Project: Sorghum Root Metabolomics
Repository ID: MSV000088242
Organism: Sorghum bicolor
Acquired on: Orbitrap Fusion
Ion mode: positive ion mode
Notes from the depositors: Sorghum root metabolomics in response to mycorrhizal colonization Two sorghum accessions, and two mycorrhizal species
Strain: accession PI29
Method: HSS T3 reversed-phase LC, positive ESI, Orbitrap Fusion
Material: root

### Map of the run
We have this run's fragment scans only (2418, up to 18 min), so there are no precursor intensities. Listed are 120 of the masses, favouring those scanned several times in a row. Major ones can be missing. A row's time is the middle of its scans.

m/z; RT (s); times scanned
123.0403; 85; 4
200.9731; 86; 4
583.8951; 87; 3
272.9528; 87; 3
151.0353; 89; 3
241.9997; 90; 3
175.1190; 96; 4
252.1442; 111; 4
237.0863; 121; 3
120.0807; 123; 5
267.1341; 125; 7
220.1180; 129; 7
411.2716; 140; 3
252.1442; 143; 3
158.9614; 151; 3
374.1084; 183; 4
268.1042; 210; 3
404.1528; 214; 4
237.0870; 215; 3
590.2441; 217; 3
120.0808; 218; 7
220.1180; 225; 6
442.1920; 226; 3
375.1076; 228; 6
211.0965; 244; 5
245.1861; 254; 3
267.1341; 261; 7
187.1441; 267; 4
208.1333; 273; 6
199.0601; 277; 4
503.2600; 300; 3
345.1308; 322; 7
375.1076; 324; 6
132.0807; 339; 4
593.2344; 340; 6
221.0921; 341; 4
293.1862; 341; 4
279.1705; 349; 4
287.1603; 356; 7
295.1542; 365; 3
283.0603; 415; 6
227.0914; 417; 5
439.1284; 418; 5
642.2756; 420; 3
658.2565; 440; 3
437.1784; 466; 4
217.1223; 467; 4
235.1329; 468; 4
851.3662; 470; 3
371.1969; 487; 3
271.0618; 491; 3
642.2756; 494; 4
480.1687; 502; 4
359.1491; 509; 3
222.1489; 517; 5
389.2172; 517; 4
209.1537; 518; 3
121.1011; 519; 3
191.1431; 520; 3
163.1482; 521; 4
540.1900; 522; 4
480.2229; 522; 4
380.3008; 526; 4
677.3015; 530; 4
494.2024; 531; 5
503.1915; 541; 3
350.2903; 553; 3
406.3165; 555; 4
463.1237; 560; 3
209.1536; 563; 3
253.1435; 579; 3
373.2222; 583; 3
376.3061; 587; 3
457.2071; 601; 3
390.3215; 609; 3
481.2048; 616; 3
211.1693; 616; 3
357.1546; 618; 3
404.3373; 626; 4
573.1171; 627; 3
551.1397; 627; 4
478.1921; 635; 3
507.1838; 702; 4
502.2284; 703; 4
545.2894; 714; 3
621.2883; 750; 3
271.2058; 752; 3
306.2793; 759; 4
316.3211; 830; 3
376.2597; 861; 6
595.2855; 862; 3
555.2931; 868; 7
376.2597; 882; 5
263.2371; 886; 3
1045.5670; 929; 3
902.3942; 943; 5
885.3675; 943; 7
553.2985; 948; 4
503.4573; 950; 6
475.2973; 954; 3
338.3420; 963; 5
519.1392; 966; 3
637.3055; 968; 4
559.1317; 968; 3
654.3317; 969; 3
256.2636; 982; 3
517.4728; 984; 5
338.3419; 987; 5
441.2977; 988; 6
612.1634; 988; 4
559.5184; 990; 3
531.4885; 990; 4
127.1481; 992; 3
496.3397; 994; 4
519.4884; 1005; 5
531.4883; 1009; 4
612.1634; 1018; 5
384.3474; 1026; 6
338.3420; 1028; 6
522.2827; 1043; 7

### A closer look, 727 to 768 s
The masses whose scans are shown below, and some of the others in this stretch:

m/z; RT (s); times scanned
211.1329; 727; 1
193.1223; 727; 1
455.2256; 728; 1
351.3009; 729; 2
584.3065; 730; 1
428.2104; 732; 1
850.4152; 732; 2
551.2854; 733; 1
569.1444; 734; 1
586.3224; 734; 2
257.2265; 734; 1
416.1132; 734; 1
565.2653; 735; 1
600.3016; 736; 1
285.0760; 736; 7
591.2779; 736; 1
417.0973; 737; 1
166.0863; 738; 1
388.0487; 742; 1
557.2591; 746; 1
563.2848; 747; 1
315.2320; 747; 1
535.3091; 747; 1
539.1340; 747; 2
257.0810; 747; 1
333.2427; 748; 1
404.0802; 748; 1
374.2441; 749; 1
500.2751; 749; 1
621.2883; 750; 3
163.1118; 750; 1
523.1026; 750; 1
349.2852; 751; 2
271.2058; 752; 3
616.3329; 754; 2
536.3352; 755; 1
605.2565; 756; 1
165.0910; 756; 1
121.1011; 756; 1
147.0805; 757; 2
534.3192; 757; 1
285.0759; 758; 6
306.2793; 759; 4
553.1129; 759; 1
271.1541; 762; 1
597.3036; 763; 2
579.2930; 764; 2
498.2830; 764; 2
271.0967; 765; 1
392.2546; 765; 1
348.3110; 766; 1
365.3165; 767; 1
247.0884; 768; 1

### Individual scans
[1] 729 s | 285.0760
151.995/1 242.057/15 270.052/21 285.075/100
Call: Ion formula C16H13O5+; adduct and structure open.
Annotated peaks:
  m/z 242.057 C14H10O4+•
  m/z 270.052 C15H10O5+•
  m/z 285.075 C16H13O5+ precursor
Ranked candidates:
  2-(3-hydroxy-4-methoxyphenyl)chromenylium-5,7-diol, COc1ccc(-c2ccc3c(O)cc(O)cc3[o+]2)cc1O as [M]+: 25%
  Obtusifolin, COc1c(O)c(C)cc2c1C(=O)c1c(O)cccc1C2=O as [M+H]+: 5%
  other: 70%

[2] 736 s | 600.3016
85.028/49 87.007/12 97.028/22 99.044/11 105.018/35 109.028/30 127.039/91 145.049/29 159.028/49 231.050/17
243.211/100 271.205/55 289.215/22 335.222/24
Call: C29H46NO12+; most likely C29H42O12 as [M+NH4]+. No structure assigned.
Annotated peaks:
  m/z 85.028 C4H5O2+
  m/z 87.007 C3H3O3+
  m/z 97.028 C5H5O2+
  m/z 99.044 C5H7O2+
  m/z 105.018 C3H5O4+
  m/z 109.028 C6H5O2+
  m/z 127.039 C6H7O3+
  m/z 145.049 C6H9O4+
  m/z 159.028 C6H7O5+
  m/z 243.211 C18H27+
  m/z 271.205 C19H27O+
  m/z 289.215 C19H29O2+

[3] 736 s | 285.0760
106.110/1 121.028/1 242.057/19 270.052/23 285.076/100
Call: C16H13O5+; most likely C16H12O5 as [M+H]+. No structure assigned.
Annotated peaks:
  m/z 121.028 C7H5O2+
  m/z 242.057 C14H10O4+•
  m/z 270.052 C15H10O5+•
  m/z 285.076 C16H13O5+ precursor

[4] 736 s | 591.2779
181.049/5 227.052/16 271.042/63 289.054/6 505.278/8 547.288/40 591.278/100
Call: C29H44NaO11+; most likely C29H44O11 as [M+Na]+. No structure assigned.
Annotated peaks:
  m/z 181.049 C9H9O4+
  m/z 227.052 C8H12NaO6+
  m/z 271.042 C9H12NaO8+
  m/z 289.054 C11H13O9+
  m/z 505.278 C28H41O8+
  m/z 591.278 C29H44NaO11+ precursor

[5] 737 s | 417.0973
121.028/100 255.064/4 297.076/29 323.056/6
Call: C24H17O7+; most likely C24H16O7 as [M+H]+. No structure assigned.
Annotated peaks:
  m/z 121.028 C7H5O2+
  m/z 255.064 C15H11O4+

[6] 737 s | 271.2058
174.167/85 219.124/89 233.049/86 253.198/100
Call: Ion formula C19H27O+; adduct and structure open. Possibly formed in the source.

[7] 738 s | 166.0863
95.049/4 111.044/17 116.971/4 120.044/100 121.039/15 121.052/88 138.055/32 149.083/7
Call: [M+H]+ of C9H11NO2; best candidate, uncertain: (NE)-N-[(4-ethoxyphenyl)methylidene]hydroxylamine, CCOc1ccc(C=NO)cc1.
Annotated peaks:
  m/z 95.049 C6H7O+
  m/z 111.044 C6H7O2+
  m/z 120.044 C7H6NO+
  m/z 121.052 C7H7NO+•
  m/z 138.055 C7H8NO2+
Ranked candidates for C9H11NO2 [M+H]+:
  (NE)-N-[(4-ethoxyphenyl)methylidene]hydroxylamine, CCOc1ccc(C=NO)cc1: 68%
  4-(1-oxidoazetidin-1-ium-1-yl)phenol, [O-][N+]1(c2ccc(O)cc2)CCC1: 5%
  other: 27%

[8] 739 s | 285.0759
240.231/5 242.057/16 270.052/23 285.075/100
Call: C16H13O5+; most likely C16H12O5 as [M+H]+. No structure assigned.
Annotated peaks:
  m/z 242.057 C14H10O4+•
  m/z 270.052 C15H10O5+•
  m/z 285.075 C16H13O5+ precursor
Ranked candidates:
  2-(3-hydroxy-4-methoxyphenyl)chromenylium-5,7-diol, COc1ccc(-c2ccc3c(O)cc(O)cc3[o+]2)cc1O as [M]+: 9%
  biochanin A, COc1ccc(-c2coc3cc(O)cc(O)c3c2=O)cc1 as [M+H]+: 6%
  Genkwanin, COc1cc(O)c2c(=O)cc(-c3ccc(O)cc3)oc2c1 as [M+H]+: 5%
  Acacetin, COc1ccc(-c2cc(=O)c3c(O)cc(O)cc3o2)cc1 as [M+H]+: 4%
  other: 76%

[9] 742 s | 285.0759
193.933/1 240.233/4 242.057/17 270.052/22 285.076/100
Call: Tentatively Genkwanin, COc1cc(O)c2c(=O)cc(-c3ccc(O)cc3)oc2c1 or a related isomer (C16H12O5, [M+H]+).
Annotated peaks:
  m/z 242.057 C14H10O4+•
  m/z 270.052 C15H10O5+•
  m/z 285.076 C16H13O5+ precursor
Ranked candidates:
  Genkwanin, COc1cc(O)c2c(=O)cc(-c3ccc(O)cc3)oc2c1 as [M+H]+: 36%
  2-(3-hydroxy-4-methoxyphenyl)chromenylium-5,7-diol, COc1ccc(-c2ccc3c(O)cc(O)cc3[o+]2)cc1O as [M]+: 9%
  Obtusifolin, COc1c(O)c(C)cc2c1C(=O)c1c(O)cccc1C2=O as [M+H]+: 6%
  Acacetin, COc1ccc(-c2cc(=O)c3c(O)cc(O)cc3o2)cc1 as [M+H]+: 6%
  other: 43%

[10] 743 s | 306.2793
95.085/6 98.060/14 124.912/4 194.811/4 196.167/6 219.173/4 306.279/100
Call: C20H36NO+; most likely C20H35NO as [M+H]+. No structure assigned.
Annotated peaks:
  m/z 95.085 C7H11+
  m/z 98.060 C5H8NO+
  m/z 219.173 C15H23O+
  m/z 306.279 C20H36NO+ precursor

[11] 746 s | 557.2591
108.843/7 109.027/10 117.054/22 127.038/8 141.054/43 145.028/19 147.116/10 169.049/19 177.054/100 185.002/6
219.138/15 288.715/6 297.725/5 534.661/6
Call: Small ions: 169.049 C8H9O4+, 147.116 C11H15+, 141.054 C7H9O3+, 127.038 C6H7O3+, 117.054 C5H9O3+.

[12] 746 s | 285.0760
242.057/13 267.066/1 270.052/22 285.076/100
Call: Ion formula C16H13O5+; adduct and structure open.

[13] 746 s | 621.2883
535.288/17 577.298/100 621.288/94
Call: C30H46NaO12+; most likely C30H46O12 as [M+Na]+. No structure assigned.

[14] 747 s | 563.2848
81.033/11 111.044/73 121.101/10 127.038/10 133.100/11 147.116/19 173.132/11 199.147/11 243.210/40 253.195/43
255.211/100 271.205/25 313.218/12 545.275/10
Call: Ion formula probably C30H43O10+.
Annotated peaks:
  m/z 81.033 C5H5O+
  m/z 111.044 C6H7O2+
  m/z 121.101 C9H13+
  m/z 127.038 C6H7O3+
  m/z 133.100 C10H13+
  m/z 147.116 C11H15+
  m/z 173.132 C13H17+
  m/z 199.147 C15H19+
  m/z 243.210 C18H27+
  m/z 253.195 C19H25+
  m/z 255.211 C19H27+
  m/z 271.205 C19H27O+

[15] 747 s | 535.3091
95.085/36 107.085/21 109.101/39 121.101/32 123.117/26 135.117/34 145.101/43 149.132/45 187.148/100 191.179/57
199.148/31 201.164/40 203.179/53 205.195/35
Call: Small ions: 149.132 C11H17+, 145.101 C11H13+, 135.117 C10H15+, 123.117 C9H15+, 121.101 C9H13+, 109.101 C8H13+, 107.085 C8H11+, 95.085 C7H11+.

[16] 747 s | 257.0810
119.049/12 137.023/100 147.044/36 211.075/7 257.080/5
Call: Likely isoliquiritigenin, O=C(C=Cc1ccc(O)cc1)c1ccc(O)cc1O or a close isomer (C15H12O4, [M+H]+). Likely class: Linear 1,3-diarylpropanoids.
Annotated peaks:
  m/z 119.049 C8H7O+
  m/z 137.023 C7H5O3+
  m/z 147.044 C9H7O2+
  m/z 211.075 C14H11O2+
  m/z 257.080 C15H13O4+ precursor
Ranked candidates for C15H12O4 [M+H]+:
  isoliquiritigenin, O=C(C=Cc1ccc(O)cc1)c1ccc(O)cc1O: 21%
  Liquiritigenin, O=C1CC(c2ccc(O)cc2)Oc2cc(O)ccc21: 12%
  other: 67%

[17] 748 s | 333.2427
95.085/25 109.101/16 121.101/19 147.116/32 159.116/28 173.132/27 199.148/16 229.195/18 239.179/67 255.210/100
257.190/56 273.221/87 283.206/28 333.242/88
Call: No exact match. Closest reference: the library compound, COC(=O)C1(C)CCCC2(C)C3CCC4CC3(CCC12)CC4C(=O)O ([M+H]+ 349.2373), shifted by -15.9949 (-O). Formula C21H32O3, [M+H]+. The formula is firmer than the structure.
Annotated peaks:
  m/z 95.085 C7H11+
  m/z 109.101 C8H13+
  m/z 121.101 C9H13+
  m/z 147.116 C11H15+
  m/z 159.116 C12H15+
  m/z 173.132 C13H17+
  m/z 239.179 C18H23+
  m/z 255.210 C19H27+
  m/z 257.190 C18H25O+
  m/z 273.221 C19H29O+
  m/z 283.206 C20H27O+
  m/z 333.242 C21H33O3+ precursor

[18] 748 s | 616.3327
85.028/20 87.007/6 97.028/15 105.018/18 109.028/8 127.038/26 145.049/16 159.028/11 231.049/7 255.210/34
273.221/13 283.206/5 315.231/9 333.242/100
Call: Elutes with scan 13, and the two masses fit one molecule, C30H46O12, as [M+Na]+ there and [M+NH4]+ here. So this ion is probably C30H50NO12+.
Annotated peaks:
  m/z 85.028 C4H5O2+
  m/z 87.007 C3H3O3+
  m/z 97.028 C5H5O2+
  m/z 105.018 C3H5O4+
  m/z 109.028 C6H5O2+
  m/z 127.038 C6H7O3+
  m/z 145.049 C6H9O4+
  m/z 159.028 C6H7O5+
  m/z 231.049 C9H11O7+
  m/z 255.210 C19H27+
  m/z 273.221 C19H29O+
  m/z 283.206 C20H27O+
  m/z 315.231 C21H31O2+
  m/z 333.242 C21H33O3+

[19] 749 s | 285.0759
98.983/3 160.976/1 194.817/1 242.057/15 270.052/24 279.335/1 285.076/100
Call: C16H13O5+; most likely C16H12O5 as [M+H]+. No structure assigned.
Annotated peaks:
  m/z 242.057 C14H10O4+•
  m/z 270.052 C15H10O5+•
  m/z 285.076 C16H13O5+ precursor
Ranked candidates:
  2-(3-hydroxy-4-methoxyphenyl)chromenylium-5,7-diol, COc1ccc(-c2ccc3c(O)cc(O)cc3[o+]2)cc1O as [M]+: 16%
  Obtusifolin, COc1c(O)c(C)cc2c1C(=O)c1c(O)cccc1C2=O as [M+H]+: 7%
  other: 77%

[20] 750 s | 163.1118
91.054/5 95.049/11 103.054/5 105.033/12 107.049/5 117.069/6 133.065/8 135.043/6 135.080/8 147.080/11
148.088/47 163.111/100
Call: Ion formula C11H15O+; adduct and structure open.
Annotated peaks:
  m/z 91.054 C7H7+
  m/z 95.049 C6H7O+
  m/z 103.054 C8H7+
  m/z 105.033 C7H5O+
  m/z 107.049 C7H7O+
  m/z 117.069 C9H9+
  m/z 133.065 C9H9O+
  m/z 135.080 C9H11O+
  m/z 147.080 C10H11O+
  m/z 148.088 C10H12O+•
  m/z 163.111 C11H15O+ precursor

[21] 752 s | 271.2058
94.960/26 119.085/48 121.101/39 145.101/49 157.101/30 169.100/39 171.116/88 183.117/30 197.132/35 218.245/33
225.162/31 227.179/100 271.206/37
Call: Ion formula C19H27O+; adduct and structure open.
Annotated peaks:
  m/z 119.085 C9H11+
  m/z 121.101 C9H13+
  m/z 145.101 C11H13+
  m/z 157.101 C12H13+
  m/z 169.100 C13H13+
  m/z 171.116 C13H15+
  m/z 197.132 C15H17+
  m/z 227.179 C17H23+
  m/z 271.206 C19H27O+ precursor

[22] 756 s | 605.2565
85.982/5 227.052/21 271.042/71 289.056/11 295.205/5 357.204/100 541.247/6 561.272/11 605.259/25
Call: C29H42NaO12+; most likely C29H42O12 as [M+Na]+. No structure assigned.

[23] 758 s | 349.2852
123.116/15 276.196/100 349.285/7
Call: C21H37N2O2+; most likely C21H36N2O2 as [M+H]+. No structure assigned.
Annotated peaks:
  m/z 123.116 C9H15+
  m/z 276.196 C17H26NO2+
  m/z 349.285 C21H37N2O2+ precursor
Ranked candidates:
  C=C1CCCC2(C)CC3OC(=O)C(CNCCN(CC)CC)C3CC12 as [M+H]+: 8%
  ethyl-dimethyl-[2-[4-(octylamino)benzoyl]oxyethyl]azanium, CCCCCCCCNc1ccc(C(=O)OCC[N+](C)(C)CC)cc1 as [M]+: 3%
  CCN(CC)CCNCC1C(=O)OC2CC3(C)CCCC(C)C3=CC21 as [M+H]+: 3%
  other: 86%

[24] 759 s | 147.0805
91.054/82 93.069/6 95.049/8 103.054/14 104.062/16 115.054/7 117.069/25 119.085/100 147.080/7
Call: [M+H-H2O]+ of C10H12O2; best candidate, uncertain: 2,4,6-trimethylbenzoic acid, Cc1cc(C)c(C(=O)O)c(C)c1. Likely class: Benzene and substituted derivatives.
Annotated peaks:
  m/z 91.054 C7H7+
  m/z 93.069 C7H9+
  m/z 95.049 C6H7O+
  m/z 103.054 C8H7+
  m/z 104.062 C8H8+•
  m/z 115.054 C9H7+
  m/z 117.069 C9H9+
  m/z 119.085 C9H11+
  m/z 147.080 C10H11O+ precursor
Ranked candidates for C10H12O2 [M+H-H2O]+:
  2,4,6-trimethylbenzoic acid, Cc1cc(C)c(C(=O)O)c(C)c1: 53%
  other: 47%

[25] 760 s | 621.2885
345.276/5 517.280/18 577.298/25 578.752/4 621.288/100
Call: Ion formula probably C30H46NaO12+.
Annotated peaks:
  m/z 345.276 C21H38NaO2+
  m/z 577.298 C29H46NaO10+
  m/z 621.288 C30H46NaO12+ precursor

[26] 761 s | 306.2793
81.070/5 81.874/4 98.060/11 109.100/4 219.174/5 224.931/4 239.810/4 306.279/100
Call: A weak lead: FA 16:2 amide of pyrrolidine, C20H35NO, [M+H]+.
Annotated peaks:
  m/z 81.070 C6H9+
  m/z 98.060 C5H8NO+
  m/z 109.100 C8H13+
  m/z 219.174 C15H23O+
  m/z 306.279 C20H36NO+ precursor

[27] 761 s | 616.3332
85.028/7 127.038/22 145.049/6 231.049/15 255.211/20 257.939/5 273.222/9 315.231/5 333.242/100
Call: This mass peaks at the same time as that of scan 13, and the two masses fit one molecule, C30H46O12, as [M+Na]+ there and [M+NH4]+ here. So this ion is probably C30H50NO12+.
Annotated peaks:
  m/z 85.028 C4H5O2+
  m/z 127.038 C6H7O3+
  m/z 145.049 C6H9O4+
  m/z 231.049 C9H11O7+
  m/z 315.231 C21H31O2+
  m/z 333.242 C21H33O3+

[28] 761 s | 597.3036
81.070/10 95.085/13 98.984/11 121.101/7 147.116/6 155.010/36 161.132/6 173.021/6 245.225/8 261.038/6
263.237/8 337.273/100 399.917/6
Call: A weak lead: LPI 18:2, C27H49O12P, [M+H]+.
Annotated peaks:
  m/z 81.070 C6H9+
  m/z 95.085 C7H11+
  m/z 98.984 H4O4P+
  m/z 121.101 C9H13+
  m/z 147.116 C11H15+
  m/z 155.010 C3H8O5P+
  m/z 161.132 C12H17+
  m/z 173.021 C3H10O6P+
  m/z 245.225 C18H29+
  m/z 261.038 C13H9O6+
  m/z 263.237 C18H31O+
  m/z 337.273 C21H37O3+

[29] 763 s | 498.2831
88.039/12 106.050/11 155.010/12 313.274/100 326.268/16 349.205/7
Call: Ion formula C22H45NO9P+; adduct and structure open.

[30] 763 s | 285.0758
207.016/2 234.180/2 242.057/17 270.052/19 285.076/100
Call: Tentatively Genkwanin, COc1cc(O)c2c(=O)cc(-c3ccc(O)cc3)oc2c1 or a related isomer (C16H12O5, [M+H]+).
Annotated peaks:
  m/z 242.057 C14H10O4+•
  m/z 270.052 C15H10O5+•
  m/z 285.076 C16H13O5+ precursor
Ranked candidates:
  Genkwanin, COc1cc(O)c2c(=O)cc(-c3ccc(O)cc3)oc2c1 as [M+H]+: 36%
  Acacetin, COc1ccc(-c2cc(=O)c3c(O)cc(O)cc3o2)cc1 as [M+H]+: 10%
  2-(3-hydroxy-4-methoxyphenyl)chromenylium-5,7-diol, COc1ccc(-c2ccc3c(O)cc(O)cc3[o+]2)cc1O as [M]+: 9%
  Obtusifolin, COc1c(O)c(C)cc2c1C(=O)c1c(O)cccc1C2=O as [M+H]+: 7%
  other: 38%

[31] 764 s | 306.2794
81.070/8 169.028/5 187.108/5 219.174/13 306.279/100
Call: Ion formula C20H36NO+; adduct and structure open.
Annotated peaks:
  m/z 81.070 C6H9+
  m/z 219.174 C15H23O+
  m/z 306.279 C20H36NO+ precursor

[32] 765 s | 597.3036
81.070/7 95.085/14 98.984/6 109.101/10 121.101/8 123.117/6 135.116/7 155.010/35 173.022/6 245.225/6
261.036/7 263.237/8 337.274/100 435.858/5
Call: Ion formula C27H50O12P+; adduct and structure open.

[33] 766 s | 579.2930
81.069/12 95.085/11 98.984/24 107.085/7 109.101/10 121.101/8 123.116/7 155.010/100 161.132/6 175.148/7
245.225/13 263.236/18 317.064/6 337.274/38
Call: Comes out with scan 28, and together they fit one molecule, C27H49O12P, as [M+H]+ there and [M+H-H2O]+ here. That would make the ion C27H48O11P+.
Annotated peaks:
  m/z 81.069 C6H9+
  m/z 95.085 C7H11+
  m/z 98.984 H4O4P+
  m/z 107.085 C8H11+
  m/z 109.101 C8H13+
  m/z 121.101 C9H13+
  m/z 123.116 C9H15+
  m/z 155.010 C3H8O5P+
  m/z 161.132 C12H17+
  m/z 175.148 C13H19+
  m/z 245.225 C18H29+
  m/z 263.236 C18H31O+
  m/z 317.064 C16H13O7+

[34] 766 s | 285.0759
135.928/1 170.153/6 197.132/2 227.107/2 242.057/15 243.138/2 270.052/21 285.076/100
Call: Tentatively Acacetin, COc1ccc(-c2cc(=O)c3c(O)cc(O)cc3o2)cc1 or a related isomer (C16H12O5, [M+H]+).
Annotated peaks:
  m/z 242.057 C14H10O4+•
  m/z 270.052 C15H10O5+•
  m/z 285.076 C16H13O5+ precursor
Ranked candidates for C16H12O5 [M+H]+:
  Acacetin, COc1ccc(-c2cc(=O)c3c(O)cc(O)cc3o2)cc1: 20%
  Genkwanin, COc1cc(O)c2c(=O)cc(-c3ccc(O)cc3)oc2c1: 8%
  other: 72%

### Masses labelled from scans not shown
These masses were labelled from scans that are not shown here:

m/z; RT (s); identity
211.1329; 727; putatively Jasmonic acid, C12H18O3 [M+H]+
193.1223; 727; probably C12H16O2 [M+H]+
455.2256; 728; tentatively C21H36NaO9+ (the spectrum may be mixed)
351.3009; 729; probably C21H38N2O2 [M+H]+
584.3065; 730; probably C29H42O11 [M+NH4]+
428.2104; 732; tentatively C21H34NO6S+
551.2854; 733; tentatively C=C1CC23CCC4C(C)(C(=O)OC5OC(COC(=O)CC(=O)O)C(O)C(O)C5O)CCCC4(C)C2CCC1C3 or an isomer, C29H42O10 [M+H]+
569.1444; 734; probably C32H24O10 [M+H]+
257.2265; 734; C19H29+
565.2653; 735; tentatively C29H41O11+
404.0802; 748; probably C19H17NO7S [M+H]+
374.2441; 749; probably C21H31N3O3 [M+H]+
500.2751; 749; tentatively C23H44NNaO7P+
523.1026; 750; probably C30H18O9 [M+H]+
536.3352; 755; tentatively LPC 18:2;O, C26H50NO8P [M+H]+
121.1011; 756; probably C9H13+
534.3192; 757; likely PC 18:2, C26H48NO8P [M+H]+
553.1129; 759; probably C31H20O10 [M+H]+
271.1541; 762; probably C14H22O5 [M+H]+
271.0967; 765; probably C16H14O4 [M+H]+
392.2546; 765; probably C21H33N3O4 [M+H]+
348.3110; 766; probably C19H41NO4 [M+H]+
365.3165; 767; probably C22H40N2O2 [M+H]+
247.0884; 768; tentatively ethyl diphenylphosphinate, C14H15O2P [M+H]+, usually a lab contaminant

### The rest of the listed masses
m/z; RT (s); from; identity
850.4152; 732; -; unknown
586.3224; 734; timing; probably [M+NH4]+ of the molecule that gives 591.2779 (C29H44O11)
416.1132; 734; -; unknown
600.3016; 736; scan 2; probably C29H42O12 [M+NH4]+
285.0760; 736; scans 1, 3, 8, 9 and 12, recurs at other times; tentatively Genkwanin or an isomer, C16H12O5 [M+H]+ (perhaps background, or a peak's tail)
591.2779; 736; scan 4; probably C29H44O11 [M+Na]+
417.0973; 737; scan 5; probably C24H16O7 [M+H]+
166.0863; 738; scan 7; tentatively (NE)-N-[(4-ethoxyphenyl)methylidene]hydroxylamine, C9H11NO2 [M+H]+
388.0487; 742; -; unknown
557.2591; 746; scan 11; unknown
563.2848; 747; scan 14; tentatively C30H43O10+
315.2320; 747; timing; probably [M+H-H2O]+ of the molecule that gives 333.2427 (C21H32O3)
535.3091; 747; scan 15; unknown
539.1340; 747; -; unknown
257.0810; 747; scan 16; likely isoliquiritigenin or an isomer, C15H12O4 [M+H]+
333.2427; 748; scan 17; probably C21H32O3 [M+H]+
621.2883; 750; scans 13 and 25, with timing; probably [M+Na]+ of the molecule that gives 616.3329 (C30H46O12)
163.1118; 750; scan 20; C11H15O+
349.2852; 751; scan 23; probably C21H36N2O2 [M+H]+
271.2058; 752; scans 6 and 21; probably C19H27O+
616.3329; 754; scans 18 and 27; probably C30H46O12 [M+NH4]+
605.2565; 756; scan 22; probably C29H42O12 [M+Na]+
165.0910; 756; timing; probably [M+H]+ of the molecule that gives 147.0805 (tentatively 2,4,6-trimethylbenzoic acid)
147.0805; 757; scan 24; tentatively 2,4,6-trimethylbenzoic acid, C10H12O2 [M+H-H2O]+
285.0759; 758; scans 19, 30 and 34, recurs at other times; tentatively Genkwanin or an isomer, C16H12O5 [M+H]+ (perhaps background, or a peak's tail)
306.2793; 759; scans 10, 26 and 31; tentatively FA 16:2 amide of pyrrolidine, C20H35NO [M+H]+
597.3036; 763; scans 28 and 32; tentatively LPI 18:2, C27H49O12P [M+H]+
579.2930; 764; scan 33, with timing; probably [M+H-H2O]+ of the molecule that gives 597.3036 (tentatively LPI 18:2)
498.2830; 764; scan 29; probably C22H45NO9P+

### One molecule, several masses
- At 736 s, 2 masses probably come from one molecule, C29H44O11: 591.2779 [M+Na]+ and 586.3224 [M+NH4]+.
- At 748 s, 2 masses probably come from one molecule, C21H32O3: 333.2427 [M+H]+ and 315.2320 [M+H-H2O]+.
- At 754 s, 2 masses probably come from one molecule, C30H46O12: 616.3329 [M+NH4]+ and 621.2883 [M+Na]+.
- At 757 s, 2 masses probably come from one molecule, tentatively 2,4,6-trimethylbenzoic acid (C10H12O2): 147.0805 [M+H-H2O]+ and 165.0910 [M+H]+.
- At 763 s, 2 masses probably come from one molecule, tentatively LPI 18:2 (C27H49O12P): 597.3036 [M+H]+ and 579.2930 [M+H-H2O]+.